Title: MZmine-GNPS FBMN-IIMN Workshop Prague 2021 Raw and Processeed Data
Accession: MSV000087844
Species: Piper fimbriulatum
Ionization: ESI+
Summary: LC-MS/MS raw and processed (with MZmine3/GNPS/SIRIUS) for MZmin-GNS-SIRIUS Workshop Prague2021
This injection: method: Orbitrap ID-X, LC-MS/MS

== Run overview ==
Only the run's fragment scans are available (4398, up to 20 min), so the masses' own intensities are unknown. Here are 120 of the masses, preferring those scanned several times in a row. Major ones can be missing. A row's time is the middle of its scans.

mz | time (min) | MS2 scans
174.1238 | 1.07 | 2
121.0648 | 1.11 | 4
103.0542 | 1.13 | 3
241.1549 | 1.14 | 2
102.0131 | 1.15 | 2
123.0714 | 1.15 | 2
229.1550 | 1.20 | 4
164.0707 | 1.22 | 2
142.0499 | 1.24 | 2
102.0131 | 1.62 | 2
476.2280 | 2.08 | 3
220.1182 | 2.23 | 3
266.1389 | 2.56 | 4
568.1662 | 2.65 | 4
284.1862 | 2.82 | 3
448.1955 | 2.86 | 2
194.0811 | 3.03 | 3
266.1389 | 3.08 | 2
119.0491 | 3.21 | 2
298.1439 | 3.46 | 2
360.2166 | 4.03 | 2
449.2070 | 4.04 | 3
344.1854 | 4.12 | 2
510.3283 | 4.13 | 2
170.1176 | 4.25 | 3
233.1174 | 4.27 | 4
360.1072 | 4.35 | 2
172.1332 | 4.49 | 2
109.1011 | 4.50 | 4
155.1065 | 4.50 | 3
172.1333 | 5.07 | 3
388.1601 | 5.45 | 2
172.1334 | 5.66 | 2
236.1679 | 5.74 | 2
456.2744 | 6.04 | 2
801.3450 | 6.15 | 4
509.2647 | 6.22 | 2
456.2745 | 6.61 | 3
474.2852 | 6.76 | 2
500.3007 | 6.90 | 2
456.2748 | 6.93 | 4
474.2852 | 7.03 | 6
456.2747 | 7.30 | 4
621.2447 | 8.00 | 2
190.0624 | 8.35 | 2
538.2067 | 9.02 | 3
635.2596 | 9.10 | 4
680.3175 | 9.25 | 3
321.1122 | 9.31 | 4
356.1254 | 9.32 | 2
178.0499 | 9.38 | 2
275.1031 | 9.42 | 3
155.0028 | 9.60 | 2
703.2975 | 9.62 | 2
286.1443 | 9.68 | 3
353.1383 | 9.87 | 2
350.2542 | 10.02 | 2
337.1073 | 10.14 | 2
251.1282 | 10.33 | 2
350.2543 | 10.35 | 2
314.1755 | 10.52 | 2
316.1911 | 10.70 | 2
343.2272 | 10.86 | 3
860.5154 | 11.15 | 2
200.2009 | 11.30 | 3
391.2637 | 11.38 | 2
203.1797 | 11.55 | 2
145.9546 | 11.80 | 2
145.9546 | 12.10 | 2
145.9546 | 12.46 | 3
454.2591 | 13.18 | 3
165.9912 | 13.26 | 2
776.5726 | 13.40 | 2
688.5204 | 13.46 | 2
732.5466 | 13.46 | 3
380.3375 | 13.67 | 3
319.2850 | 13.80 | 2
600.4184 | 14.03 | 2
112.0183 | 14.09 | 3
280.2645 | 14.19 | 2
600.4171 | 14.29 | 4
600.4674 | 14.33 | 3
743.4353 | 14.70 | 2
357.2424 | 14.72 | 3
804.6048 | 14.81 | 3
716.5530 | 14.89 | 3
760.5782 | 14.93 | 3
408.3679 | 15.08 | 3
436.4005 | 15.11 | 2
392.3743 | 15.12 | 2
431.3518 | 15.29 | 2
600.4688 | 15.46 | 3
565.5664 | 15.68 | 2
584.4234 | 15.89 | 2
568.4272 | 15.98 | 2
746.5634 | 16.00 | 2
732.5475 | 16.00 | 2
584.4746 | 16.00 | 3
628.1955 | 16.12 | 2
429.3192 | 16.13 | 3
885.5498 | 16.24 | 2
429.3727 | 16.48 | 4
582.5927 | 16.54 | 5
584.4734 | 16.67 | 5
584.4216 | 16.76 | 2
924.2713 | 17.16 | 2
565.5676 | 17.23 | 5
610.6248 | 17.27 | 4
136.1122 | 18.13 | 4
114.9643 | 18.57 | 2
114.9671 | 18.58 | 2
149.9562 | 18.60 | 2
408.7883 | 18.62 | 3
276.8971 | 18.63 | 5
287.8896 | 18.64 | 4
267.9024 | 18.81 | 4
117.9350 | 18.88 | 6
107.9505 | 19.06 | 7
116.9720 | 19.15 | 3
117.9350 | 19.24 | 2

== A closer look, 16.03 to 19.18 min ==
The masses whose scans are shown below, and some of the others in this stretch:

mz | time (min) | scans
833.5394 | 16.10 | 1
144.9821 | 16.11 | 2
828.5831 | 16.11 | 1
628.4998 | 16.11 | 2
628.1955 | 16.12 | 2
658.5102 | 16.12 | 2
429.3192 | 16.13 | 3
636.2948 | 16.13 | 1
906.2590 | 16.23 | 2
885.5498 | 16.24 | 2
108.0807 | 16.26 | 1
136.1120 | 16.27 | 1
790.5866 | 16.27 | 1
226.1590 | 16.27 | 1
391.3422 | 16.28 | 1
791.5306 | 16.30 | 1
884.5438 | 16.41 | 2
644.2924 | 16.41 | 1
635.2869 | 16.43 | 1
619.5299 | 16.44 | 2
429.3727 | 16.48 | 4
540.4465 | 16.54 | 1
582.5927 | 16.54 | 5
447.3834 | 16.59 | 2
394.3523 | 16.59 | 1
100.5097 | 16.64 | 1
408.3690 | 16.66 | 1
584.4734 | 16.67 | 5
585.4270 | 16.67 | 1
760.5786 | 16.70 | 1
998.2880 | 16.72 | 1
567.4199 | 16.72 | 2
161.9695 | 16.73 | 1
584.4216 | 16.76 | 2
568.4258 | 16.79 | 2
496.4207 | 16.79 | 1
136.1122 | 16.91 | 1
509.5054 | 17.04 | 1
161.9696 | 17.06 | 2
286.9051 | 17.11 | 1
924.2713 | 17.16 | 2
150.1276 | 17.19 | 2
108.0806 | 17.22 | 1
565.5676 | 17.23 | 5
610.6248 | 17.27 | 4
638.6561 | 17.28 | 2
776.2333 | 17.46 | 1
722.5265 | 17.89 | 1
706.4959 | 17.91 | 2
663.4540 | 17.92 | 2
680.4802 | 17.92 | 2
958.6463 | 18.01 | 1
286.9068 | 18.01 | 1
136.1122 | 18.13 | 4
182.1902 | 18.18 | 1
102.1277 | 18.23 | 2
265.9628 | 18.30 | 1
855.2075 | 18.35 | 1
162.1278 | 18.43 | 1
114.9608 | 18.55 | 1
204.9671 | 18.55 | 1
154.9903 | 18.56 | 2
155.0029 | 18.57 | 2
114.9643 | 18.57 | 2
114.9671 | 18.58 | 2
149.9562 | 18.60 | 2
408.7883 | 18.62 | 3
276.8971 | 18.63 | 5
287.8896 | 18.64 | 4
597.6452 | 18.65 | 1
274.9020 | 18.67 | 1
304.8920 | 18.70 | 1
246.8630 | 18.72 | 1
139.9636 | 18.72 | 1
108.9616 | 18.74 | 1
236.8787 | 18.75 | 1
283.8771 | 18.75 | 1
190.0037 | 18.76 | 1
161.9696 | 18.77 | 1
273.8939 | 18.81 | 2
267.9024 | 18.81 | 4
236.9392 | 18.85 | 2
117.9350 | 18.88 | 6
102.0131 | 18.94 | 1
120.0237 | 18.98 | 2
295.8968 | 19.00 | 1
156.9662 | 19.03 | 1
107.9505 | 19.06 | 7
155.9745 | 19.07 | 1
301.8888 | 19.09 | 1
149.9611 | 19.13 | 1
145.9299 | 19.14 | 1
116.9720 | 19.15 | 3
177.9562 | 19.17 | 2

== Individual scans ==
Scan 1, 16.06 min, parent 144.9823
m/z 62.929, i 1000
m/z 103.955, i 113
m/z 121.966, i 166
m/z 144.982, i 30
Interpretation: Likely inorganic or metal-containing ion.

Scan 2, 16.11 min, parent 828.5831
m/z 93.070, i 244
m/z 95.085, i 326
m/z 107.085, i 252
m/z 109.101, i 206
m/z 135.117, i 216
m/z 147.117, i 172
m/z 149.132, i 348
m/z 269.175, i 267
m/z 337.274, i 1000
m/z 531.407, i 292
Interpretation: Low-mass fragments fit 149.132 C11H17+, 147.117 C11H15+, 135.117 C10H15+, 109.101 C8H13+, 107.085 C8H11+, 95.085 C7H11+, 93.070 C7H9+. No confident formula. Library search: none.

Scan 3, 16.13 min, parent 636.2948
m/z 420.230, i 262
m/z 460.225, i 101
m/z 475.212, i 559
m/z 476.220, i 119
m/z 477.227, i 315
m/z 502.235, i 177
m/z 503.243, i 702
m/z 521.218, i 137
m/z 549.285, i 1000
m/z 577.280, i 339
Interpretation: Formula candidates: C39H42NO7+ 0.09. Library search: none.

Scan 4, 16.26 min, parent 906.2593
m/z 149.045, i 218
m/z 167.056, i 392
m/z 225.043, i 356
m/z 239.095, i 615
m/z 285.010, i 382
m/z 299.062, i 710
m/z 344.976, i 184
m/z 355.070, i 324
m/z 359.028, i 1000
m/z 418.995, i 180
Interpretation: Likely siloxane background ion.

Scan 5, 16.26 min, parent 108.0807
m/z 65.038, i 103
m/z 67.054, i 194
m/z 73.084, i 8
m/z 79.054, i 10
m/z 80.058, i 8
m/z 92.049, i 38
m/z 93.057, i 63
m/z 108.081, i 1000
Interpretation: The ion is C7H10N+. Class: Pyridines and derivatives.
Peaks:
  65.038 = C5H5+ (C2H5N lost)
  67.054 = C5H7+ (C2H3N lost)
  79.054 = C6H7+ (CH3N lost)
  92.049 = C6H6N+ (CH4 lost)
  93.057 = C6H7N+•
  108.081 = C7H10N+ (precursor)

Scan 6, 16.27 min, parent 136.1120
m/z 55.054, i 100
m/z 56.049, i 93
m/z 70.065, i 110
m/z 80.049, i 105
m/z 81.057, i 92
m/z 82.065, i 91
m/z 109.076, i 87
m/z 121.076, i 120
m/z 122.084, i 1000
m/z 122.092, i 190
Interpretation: Ion formula probably C9H14N+. Much of the strong signal is not assigned to this ion.

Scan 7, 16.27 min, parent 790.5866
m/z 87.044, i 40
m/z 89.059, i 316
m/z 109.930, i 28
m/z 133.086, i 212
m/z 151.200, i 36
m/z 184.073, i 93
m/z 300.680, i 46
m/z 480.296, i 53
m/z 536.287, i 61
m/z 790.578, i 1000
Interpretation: Low-mass fragments fit 133.086 C6H13O3+, 89.059 C4H9O2+, 87.044 C4H7O2+. No confident formula. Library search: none.

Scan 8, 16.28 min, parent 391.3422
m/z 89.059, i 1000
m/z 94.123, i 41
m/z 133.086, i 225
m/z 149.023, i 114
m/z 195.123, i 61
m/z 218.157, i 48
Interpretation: Likely 2-[2-[2-(2-tetradecoxyethoxy)ethoxy]ethoxy]ethanol, CCCCCCCCCCCCCCOCCOCCOCCOCCO or a close isomer (C22H46O5, [M+H]+). Class: Organooxygen compounds.
Peaks:
  195.123 = C8H19O5+

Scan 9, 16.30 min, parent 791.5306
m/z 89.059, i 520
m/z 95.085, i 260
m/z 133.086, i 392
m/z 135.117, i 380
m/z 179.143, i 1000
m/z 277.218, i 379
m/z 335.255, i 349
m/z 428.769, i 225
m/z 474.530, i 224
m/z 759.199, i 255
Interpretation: Ion formula probably C45H75O11+.
Structure candidates for C45H74O11 [M+H]+, most likely first:
  oligomycin A, CCC1C=CC=CCC(C)C(O)C(C)(O)C(=O)C(C)C(O)C(C)C(=O)C(C)C(O)C(C)C=CC(=O)OC2C(C)C(CC1)OC1(CCC(C)C(CC(C)O)O1)C2C: 0.13
  21-hydroxy oligomycin C, CCC1C=CC=CCC(C)C(O)C(C)C(=O)C(C)C(O)C(C)C(=O)C(C)C(O)C(C)C=CC(=O)OC2C(C)C(CC1O)OC1(CCC(C)C(CC(C)O)O1)C2C: 0.05
  other: 0.82
Peaks:
  95.085 = C7H11+
  135.117 = C10H15+
  179.143 = C12H19O+

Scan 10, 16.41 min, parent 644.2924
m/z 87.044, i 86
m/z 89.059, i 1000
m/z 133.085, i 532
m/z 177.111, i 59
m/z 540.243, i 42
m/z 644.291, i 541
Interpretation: Formula candidates: C30H46NO14+ 0.79. Under C30H46NO14+: fragment formulas: 540.243 C26H38NO11+, 177.111 C8H17O4+, 133.085 C6H13O3+, 89.059 C4H9O2+, 87.044 C4H7O2+. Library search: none.

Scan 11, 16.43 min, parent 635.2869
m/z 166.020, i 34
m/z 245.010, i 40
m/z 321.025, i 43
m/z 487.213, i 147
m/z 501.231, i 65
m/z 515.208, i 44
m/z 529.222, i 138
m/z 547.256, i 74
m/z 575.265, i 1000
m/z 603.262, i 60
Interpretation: C37H39N4O6+; most likely C37H38N4O6 as [M+H]+. No structure assigned.

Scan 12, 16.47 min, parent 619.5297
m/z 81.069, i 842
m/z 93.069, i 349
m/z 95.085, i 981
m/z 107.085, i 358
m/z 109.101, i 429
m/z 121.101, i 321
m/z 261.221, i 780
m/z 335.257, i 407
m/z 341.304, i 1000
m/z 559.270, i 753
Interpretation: C39H71O5+; most likely C39H70O5 as [M+H]+. No structure assigned. Class: Glycerolipids.
Peaks:
  81.069 = C6H9+
  93.069 = C7H9+
  95.085 = C7H11+
  107.085 = C8H11+
  109.101 = C8H13+
  121.101 = C9H13+
  261.221 = C18H29O+
  335.257 = C21H35O3+
  341.304 = C21H41O3+

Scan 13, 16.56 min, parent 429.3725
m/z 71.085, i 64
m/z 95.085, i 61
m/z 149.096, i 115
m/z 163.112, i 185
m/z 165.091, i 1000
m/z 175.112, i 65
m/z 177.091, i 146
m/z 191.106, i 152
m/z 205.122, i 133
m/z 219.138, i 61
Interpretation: The ion is C29H49O2+. Class: Prenol lipids.
Peaks:
  71.085 = C5H11+
  95.085 = C7H11+
  149.096 = C10H13O+
  163.112 = C11H15O+
  165.091 = C10H13O2+
  175.112 = C12H15O+
  177.091 = C11H13O2+
  191.106 = C12H15O2+
  205.122 = C13H17O2+
  219.138 = C14H19O2+

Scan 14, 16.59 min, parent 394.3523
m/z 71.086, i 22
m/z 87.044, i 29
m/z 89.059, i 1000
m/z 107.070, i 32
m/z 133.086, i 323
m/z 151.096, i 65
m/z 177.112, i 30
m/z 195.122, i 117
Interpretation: C21H48NO5+; most likely C21H44O5 as [M+NH4]+. No structure assigned. Class: Organooxygen compounds.
Structure candidates for C21H44O5 [M+NH4]+, most likely first:
  2-[2-[2-(2-tridecoxyethoxy)ethoxy]ethoxy]ethanol, CCCCCCCCCCCCCOCCOCCOCCOCCO: 0.13
  2-[2-[2-(2-tridecan-7-yloxyethoxy)ethoxy]ethoxy]ethanol, CCCCCCC(CCCCCC)OCCOCCOCCOCCO: 0.06
  CCCCCCCCCCCC(C)OCCOCCOCCOCCO (in silico): 0.04
  other: 0.77
Peaks:
  151.096 = C6H15O4+
  195.122 = C8H19O5+

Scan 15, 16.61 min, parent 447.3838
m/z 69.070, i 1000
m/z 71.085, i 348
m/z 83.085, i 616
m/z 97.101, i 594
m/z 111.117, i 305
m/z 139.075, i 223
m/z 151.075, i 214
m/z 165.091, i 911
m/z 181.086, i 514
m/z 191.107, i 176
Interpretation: Ion formula probably C29H51O3+. This ion alone may not settle the call.
Peaks:
  69.070 = C5H9+
  71.085 = C5H11+
  83.085 = C6H11+
  97.101 = C7H13+
  111.117 = C8H15+
  139.075 = C8H11O2+
  151.075 = C9H11O2+
  165.091 = C10H13O2+
  181.086 = C10H13O3+
  191.107 = C12H15O2+

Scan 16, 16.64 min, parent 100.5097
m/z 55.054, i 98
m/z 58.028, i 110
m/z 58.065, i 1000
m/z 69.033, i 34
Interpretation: No confident formula. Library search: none.

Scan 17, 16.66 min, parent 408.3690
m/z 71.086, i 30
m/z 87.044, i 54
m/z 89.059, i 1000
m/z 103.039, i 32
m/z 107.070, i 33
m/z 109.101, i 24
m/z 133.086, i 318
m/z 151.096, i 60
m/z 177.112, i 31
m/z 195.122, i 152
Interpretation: C22H50NO5+; most likely C22H46O5 as [M+NH4]+. No structure assigned. Class: Organooxygen compounds.
Structure candidates for C22H46O5 [M+NH4]+, most likely first:
  2-[2-[2-(2-tetradecoxyethoxy)ethoxy]ethoxy]ethanol, CCCCCCCCCCCCCCOCCOCCOCCOCCO: 0.58
  other: 0.42
Peaks:
  87.044 = C4H7O2+
  151.096 = C6H15O4+
  195.122 = C8H19O5+

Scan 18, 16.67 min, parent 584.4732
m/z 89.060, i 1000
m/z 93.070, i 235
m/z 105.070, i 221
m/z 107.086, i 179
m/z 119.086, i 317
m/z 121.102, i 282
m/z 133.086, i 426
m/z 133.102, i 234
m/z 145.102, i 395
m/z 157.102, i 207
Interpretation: Tentatively CCCCCCCCCCCCCCOCCOCCOCCOCCOCCOCCOCCOCCO or a related isomer (C30H62O9, [M+NH4]+). Class: Organooxygen compounds. A better scan would help confirm this.
Peaks:
  89.060 = C4H9O2+
  93.070 = C7H9+
  105.070 = C8H9+
  107.086 = C8H11+
  119.086 = C9H11+
  121.102 = C9H13+
  133.086 = C6H13O3+
  133.102 = C10H13+
  145.102 = C11H13+
  157.102 = C12H13+

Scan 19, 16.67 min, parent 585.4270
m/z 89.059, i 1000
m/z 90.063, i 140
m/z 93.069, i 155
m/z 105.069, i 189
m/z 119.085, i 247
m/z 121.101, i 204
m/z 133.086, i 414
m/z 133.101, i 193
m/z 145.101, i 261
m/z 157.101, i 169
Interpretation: Low-mass fragments fit 157.101 C12H13+, 145.101 C11H13+, 133.101 C10H13+, 133.086 C6H13O3+, 121.101 C9H13+, 119.085 C9H11+, 105.069 C8H9+, 93.069 C7H9+, 89.059 C4H9O2+. No confident formula. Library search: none.

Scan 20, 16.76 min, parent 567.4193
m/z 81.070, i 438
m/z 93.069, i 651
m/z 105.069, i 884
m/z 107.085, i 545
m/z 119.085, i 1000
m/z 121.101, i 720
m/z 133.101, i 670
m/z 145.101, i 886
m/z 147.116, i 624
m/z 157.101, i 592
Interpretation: The ion is C40H55O2+. Class: Prenol lipids.
Peaks:
  81.070 = C6H9+
  93.069 = C7H9+
  105.069 = C8H9+
  107.085 = C8H11+
  119.085 = C9H11+
  121.101 = C9H13+
  133.101 = C10H13+
  145.101 = C11H13+
  147.116 = C11H15+
  157.101 = C12H13+

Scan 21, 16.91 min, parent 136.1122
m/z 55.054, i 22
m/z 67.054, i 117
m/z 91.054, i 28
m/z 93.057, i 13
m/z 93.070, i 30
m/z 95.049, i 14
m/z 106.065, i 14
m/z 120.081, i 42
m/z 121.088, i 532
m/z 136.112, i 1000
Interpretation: The ion is C9H14N+.
Peaks:
  55.054 = C4H7+ (C5H7N lost)
  67.054 = C5H7+ (C4H7N lost)
  91.054 = C7H7+ (C2H7N lost)
  93.070 = C7H9+ (C2H5N lost)
  120.081 = C8H10N+ (CH4 lost)
  121.088 = C8H11N+•
  136.112 = C9H14N+ (precursor)

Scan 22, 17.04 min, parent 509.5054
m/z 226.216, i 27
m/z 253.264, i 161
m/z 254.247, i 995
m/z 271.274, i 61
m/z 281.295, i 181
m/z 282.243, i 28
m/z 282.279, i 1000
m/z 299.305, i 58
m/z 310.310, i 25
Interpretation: C32H65N2O2+; most likely C32H64N2O2 as [M+H]+. No structure assigned. Class: Fatty Acyls.
Structure candidates for C32H64N2O2 [M+H]+, most likely first:
  N-[2-(tetradecanoylamino)ethyl]hexadecanamide, CCCCCCCCCCCCCCCC(=O)NCCNC(=O)CCCCCCCCCCCCC: 0.50
  other: 0.50
Peaks:
  253.264 = C16H33N2+
  254.247 = C16H32NO+
  271.274 = C16H35N2O+
  281.295 = C18H37N2+
  282.279 = C18H36NO+
  299.305 = C18H39N2O+

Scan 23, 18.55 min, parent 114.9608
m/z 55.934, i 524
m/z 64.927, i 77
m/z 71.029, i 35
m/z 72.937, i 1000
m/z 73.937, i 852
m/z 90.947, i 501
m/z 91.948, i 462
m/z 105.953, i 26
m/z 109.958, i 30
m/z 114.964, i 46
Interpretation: Likely inorganic or metal-containing ion.

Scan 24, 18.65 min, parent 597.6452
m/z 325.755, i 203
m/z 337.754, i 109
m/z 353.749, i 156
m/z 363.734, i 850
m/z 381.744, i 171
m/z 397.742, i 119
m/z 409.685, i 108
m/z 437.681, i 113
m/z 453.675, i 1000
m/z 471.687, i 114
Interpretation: Likely inorganic or metal-containing ion.

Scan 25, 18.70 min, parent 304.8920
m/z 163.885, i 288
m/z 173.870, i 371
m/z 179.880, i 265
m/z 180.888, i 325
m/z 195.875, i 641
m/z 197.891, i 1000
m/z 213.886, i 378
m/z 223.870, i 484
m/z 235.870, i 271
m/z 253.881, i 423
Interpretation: Likely inorganic or metal-containing ion.

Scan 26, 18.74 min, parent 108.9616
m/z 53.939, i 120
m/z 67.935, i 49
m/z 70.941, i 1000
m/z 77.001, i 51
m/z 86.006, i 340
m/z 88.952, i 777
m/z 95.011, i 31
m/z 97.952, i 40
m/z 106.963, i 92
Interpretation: Likely inorganic or metal-containing ion.

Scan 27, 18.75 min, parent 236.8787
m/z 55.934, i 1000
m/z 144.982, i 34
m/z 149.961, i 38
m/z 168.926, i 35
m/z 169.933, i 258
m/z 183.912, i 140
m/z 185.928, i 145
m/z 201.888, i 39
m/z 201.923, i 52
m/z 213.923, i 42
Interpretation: Likely inorganic or metal-containing ion.

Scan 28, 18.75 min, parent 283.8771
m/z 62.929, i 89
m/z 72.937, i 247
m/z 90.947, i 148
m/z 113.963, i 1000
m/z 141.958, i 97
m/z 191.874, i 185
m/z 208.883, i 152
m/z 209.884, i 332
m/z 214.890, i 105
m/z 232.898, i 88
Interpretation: Likely inorganic or metal-containing ion.

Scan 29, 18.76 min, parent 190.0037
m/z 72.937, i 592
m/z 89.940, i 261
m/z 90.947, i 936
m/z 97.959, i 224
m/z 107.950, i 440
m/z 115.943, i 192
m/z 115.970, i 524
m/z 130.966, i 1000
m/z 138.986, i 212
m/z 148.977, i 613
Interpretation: Likely inorganic or metal-containing ion.

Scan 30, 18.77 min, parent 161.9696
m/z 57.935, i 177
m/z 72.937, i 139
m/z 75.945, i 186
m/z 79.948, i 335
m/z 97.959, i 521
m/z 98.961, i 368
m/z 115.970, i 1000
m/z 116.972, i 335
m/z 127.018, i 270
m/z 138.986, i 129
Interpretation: Likely inorganic or metal-containing ion.

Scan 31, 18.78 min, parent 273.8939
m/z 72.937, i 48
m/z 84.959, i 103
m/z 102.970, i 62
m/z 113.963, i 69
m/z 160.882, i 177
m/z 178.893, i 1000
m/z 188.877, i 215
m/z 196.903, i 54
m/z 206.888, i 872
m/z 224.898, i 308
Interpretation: Likely inorganic or metal-containing ion.

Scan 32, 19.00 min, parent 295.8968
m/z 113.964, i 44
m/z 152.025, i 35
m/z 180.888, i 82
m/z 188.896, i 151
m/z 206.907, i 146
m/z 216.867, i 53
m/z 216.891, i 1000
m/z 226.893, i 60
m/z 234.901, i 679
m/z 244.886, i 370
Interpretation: Likely inorganic or metal-containing ion.

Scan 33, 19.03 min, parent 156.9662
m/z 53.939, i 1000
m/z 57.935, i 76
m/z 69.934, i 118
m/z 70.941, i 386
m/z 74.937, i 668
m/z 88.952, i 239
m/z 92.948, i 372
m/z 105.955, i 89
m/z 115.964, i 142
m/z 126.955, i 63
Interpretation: Likely inorganic or metal-containing ion.

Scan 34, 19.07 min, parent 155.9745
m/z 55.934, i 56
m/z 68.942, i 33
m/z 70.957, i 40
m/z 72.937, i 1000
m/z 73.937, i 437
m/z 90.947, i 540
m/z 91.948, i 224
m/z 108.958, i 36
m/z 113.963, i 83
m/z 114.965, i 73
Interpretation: Likely inorganic or metal-containing ion.

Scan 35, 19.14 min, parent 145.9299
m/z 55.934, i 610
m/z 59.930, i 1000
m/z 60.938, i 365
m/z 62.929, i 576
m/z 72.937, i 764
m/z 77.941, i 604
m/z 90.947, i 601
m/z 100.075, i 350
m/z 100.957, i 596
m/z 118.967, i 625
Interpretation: Likely inorganic or metal-containing ion.

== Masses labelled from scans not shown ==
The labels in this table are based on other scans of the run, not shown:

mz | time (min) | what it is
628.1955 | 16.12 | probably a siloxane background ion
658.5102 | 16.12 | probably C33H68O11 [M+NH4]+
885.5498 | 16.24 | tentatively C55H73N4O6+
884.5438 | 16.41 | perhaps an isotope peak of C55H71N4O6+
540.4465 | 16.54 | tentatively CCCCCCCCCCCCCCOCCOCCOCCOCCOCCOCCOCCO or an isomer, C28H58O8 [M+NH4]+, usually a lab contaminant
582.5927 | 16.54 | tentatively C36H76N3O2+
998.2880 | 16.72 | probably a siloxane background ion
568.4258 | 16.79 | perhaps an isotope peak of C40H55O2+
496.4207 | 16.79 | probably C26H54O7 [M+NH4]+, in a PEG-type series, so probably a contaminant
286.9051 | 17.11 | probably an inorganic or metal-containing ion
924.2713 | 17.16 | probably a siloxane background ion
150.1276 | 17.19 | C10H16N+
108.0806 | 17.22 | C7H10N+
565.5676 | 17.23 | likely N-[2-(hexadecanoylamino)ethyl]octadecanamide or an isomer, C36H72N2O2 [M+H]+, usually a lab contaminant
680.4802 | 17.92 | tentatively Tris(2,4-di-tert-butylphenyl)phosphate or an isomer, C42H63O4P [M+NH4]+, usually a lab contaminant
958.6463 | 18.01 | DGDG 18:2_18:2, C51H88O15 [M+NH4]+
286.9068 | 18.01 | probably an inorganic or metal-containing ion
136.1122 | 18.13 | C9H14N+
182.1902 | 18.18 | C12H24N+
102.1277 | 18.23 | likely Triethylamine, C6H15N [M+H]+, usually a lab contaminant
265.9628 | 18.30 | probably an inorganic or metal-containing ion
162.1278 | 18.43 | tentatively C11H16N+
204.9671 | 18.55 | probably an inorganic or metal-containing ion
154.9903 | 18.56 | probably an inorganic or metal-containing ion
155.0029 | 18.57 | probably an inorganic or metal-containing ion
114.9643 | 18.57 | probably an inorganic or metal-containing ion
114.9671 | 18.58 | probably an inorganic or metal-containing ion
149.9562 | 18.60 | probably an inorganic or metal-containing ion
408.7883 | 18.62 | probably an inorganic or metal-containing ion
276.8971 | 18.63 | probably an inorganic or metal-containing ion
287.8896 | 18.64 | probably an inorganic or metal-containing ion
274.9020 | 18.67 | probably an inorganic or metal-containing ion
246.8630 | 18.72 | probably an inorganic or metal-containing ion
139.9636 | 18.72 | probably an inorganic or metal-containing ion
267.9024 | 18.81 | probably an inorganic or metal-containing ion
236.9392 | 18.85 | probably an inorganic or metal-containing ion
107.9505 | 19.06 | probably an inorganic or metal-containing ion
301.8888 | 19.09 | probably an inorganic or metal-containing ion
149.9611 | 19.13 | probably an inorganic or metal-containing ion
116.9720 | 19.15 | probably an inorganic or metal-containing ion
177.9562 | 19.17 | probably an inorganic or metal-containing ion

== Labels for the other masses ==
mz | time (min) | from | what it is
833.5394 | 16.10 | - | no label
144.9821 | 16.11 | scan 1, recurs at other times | probably an inorganic or metal-containing ion (perhaps background, or a peak's tail)
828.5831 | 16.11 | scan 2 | no label
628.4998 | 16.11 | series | likely an ethoxylated polymer, in a series 44.026 Da apart in neutral mass
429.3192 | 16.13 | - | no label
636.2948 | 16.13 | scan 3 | no label
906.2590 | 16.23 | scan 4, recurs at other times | probably a siloxane background ion (perhaps background, or a peak's tail)
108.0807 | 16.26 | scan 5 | C7H10N+
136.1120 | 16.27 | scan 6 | tentatively C9H14N+ (the spectrum may be mixed)
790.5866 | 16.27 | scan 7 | no label
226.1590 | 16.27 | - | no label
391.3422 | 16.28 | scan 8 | likely 2-[2-[2-(2-tetradecoxyethoxy)ethoxy]ethoxy]ethanol or an isomer, C22H46O5 [M+H]+, usually a lab contaminant
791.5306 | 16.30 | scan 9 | tentatively C45H75O11+
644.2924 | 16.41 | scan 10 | no label
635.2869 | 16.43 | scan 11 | probably C37H38N4O6 [M+H]+
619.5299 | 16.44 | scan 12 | probably C39H70O5 [M+H]+
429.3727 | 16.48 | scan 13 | C29H49O2+
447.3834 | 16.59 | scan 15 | tentatively C29H51O3+
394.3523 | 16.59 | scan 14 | probably C21H44O5 [M+NH4]+
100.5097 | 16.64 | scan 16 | no label
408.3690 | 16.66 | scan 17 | probably C22H46O5 [M+NH4]+
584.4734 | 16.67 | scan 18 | tentatively CCCCCCCCCCCCCCOCCOCCOCCOCCOCCOCCOCCOCCO or an isomer, C30H62O9 [M+NH4]+, usually a lab contaminant
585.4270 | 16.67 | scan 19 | no label
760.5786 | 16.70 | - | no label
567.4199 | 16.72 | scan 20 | C40H55O2+
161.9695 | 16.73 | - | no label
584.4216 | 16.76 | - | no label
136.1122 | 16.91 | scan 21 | C9H14N+
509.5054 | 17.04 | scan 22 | probably C32H64N2O2 [M+H]+
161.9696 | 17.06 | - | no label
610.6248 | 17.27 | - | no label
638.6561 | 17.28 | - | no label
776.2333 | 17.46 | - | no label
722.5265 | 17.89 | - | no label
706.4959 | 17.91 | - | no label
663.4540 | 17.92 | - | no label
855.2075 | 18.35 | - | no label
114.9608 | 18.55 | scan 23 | probably an inorganic or metal-containing ion
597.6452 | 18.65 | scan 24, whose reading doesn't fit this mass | no label
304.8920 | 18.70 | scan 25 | probably an inorganic or metal-containing ion
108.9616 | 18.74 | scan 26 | probably an inorganic or metal-containing ion
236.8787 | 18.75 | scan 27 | probably an inorganic or metal-containing ion
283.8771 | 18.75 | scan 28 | probably an inorganic or metal-containing ion
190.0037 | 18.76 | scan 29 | probably an inorganic or metal-containing ion
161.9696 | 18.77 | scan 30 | probably an inorganic or metal-containing ion
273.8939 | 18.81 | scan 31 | probably an inorganic or metal-containing ion
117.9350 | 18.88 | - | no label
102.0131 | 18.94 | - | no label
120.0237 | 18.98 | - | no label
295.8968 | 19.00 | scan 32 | probably an inorganic or metal-containing ion
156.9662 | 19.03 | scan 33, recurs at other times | probably an inorganic or metal-containing ion (perhaps background, or a peak's tail)
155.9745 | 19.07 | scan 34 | probably an inorganic or metal-containing ion
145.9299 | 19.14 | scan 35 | probably an inorganic or metal-containing ion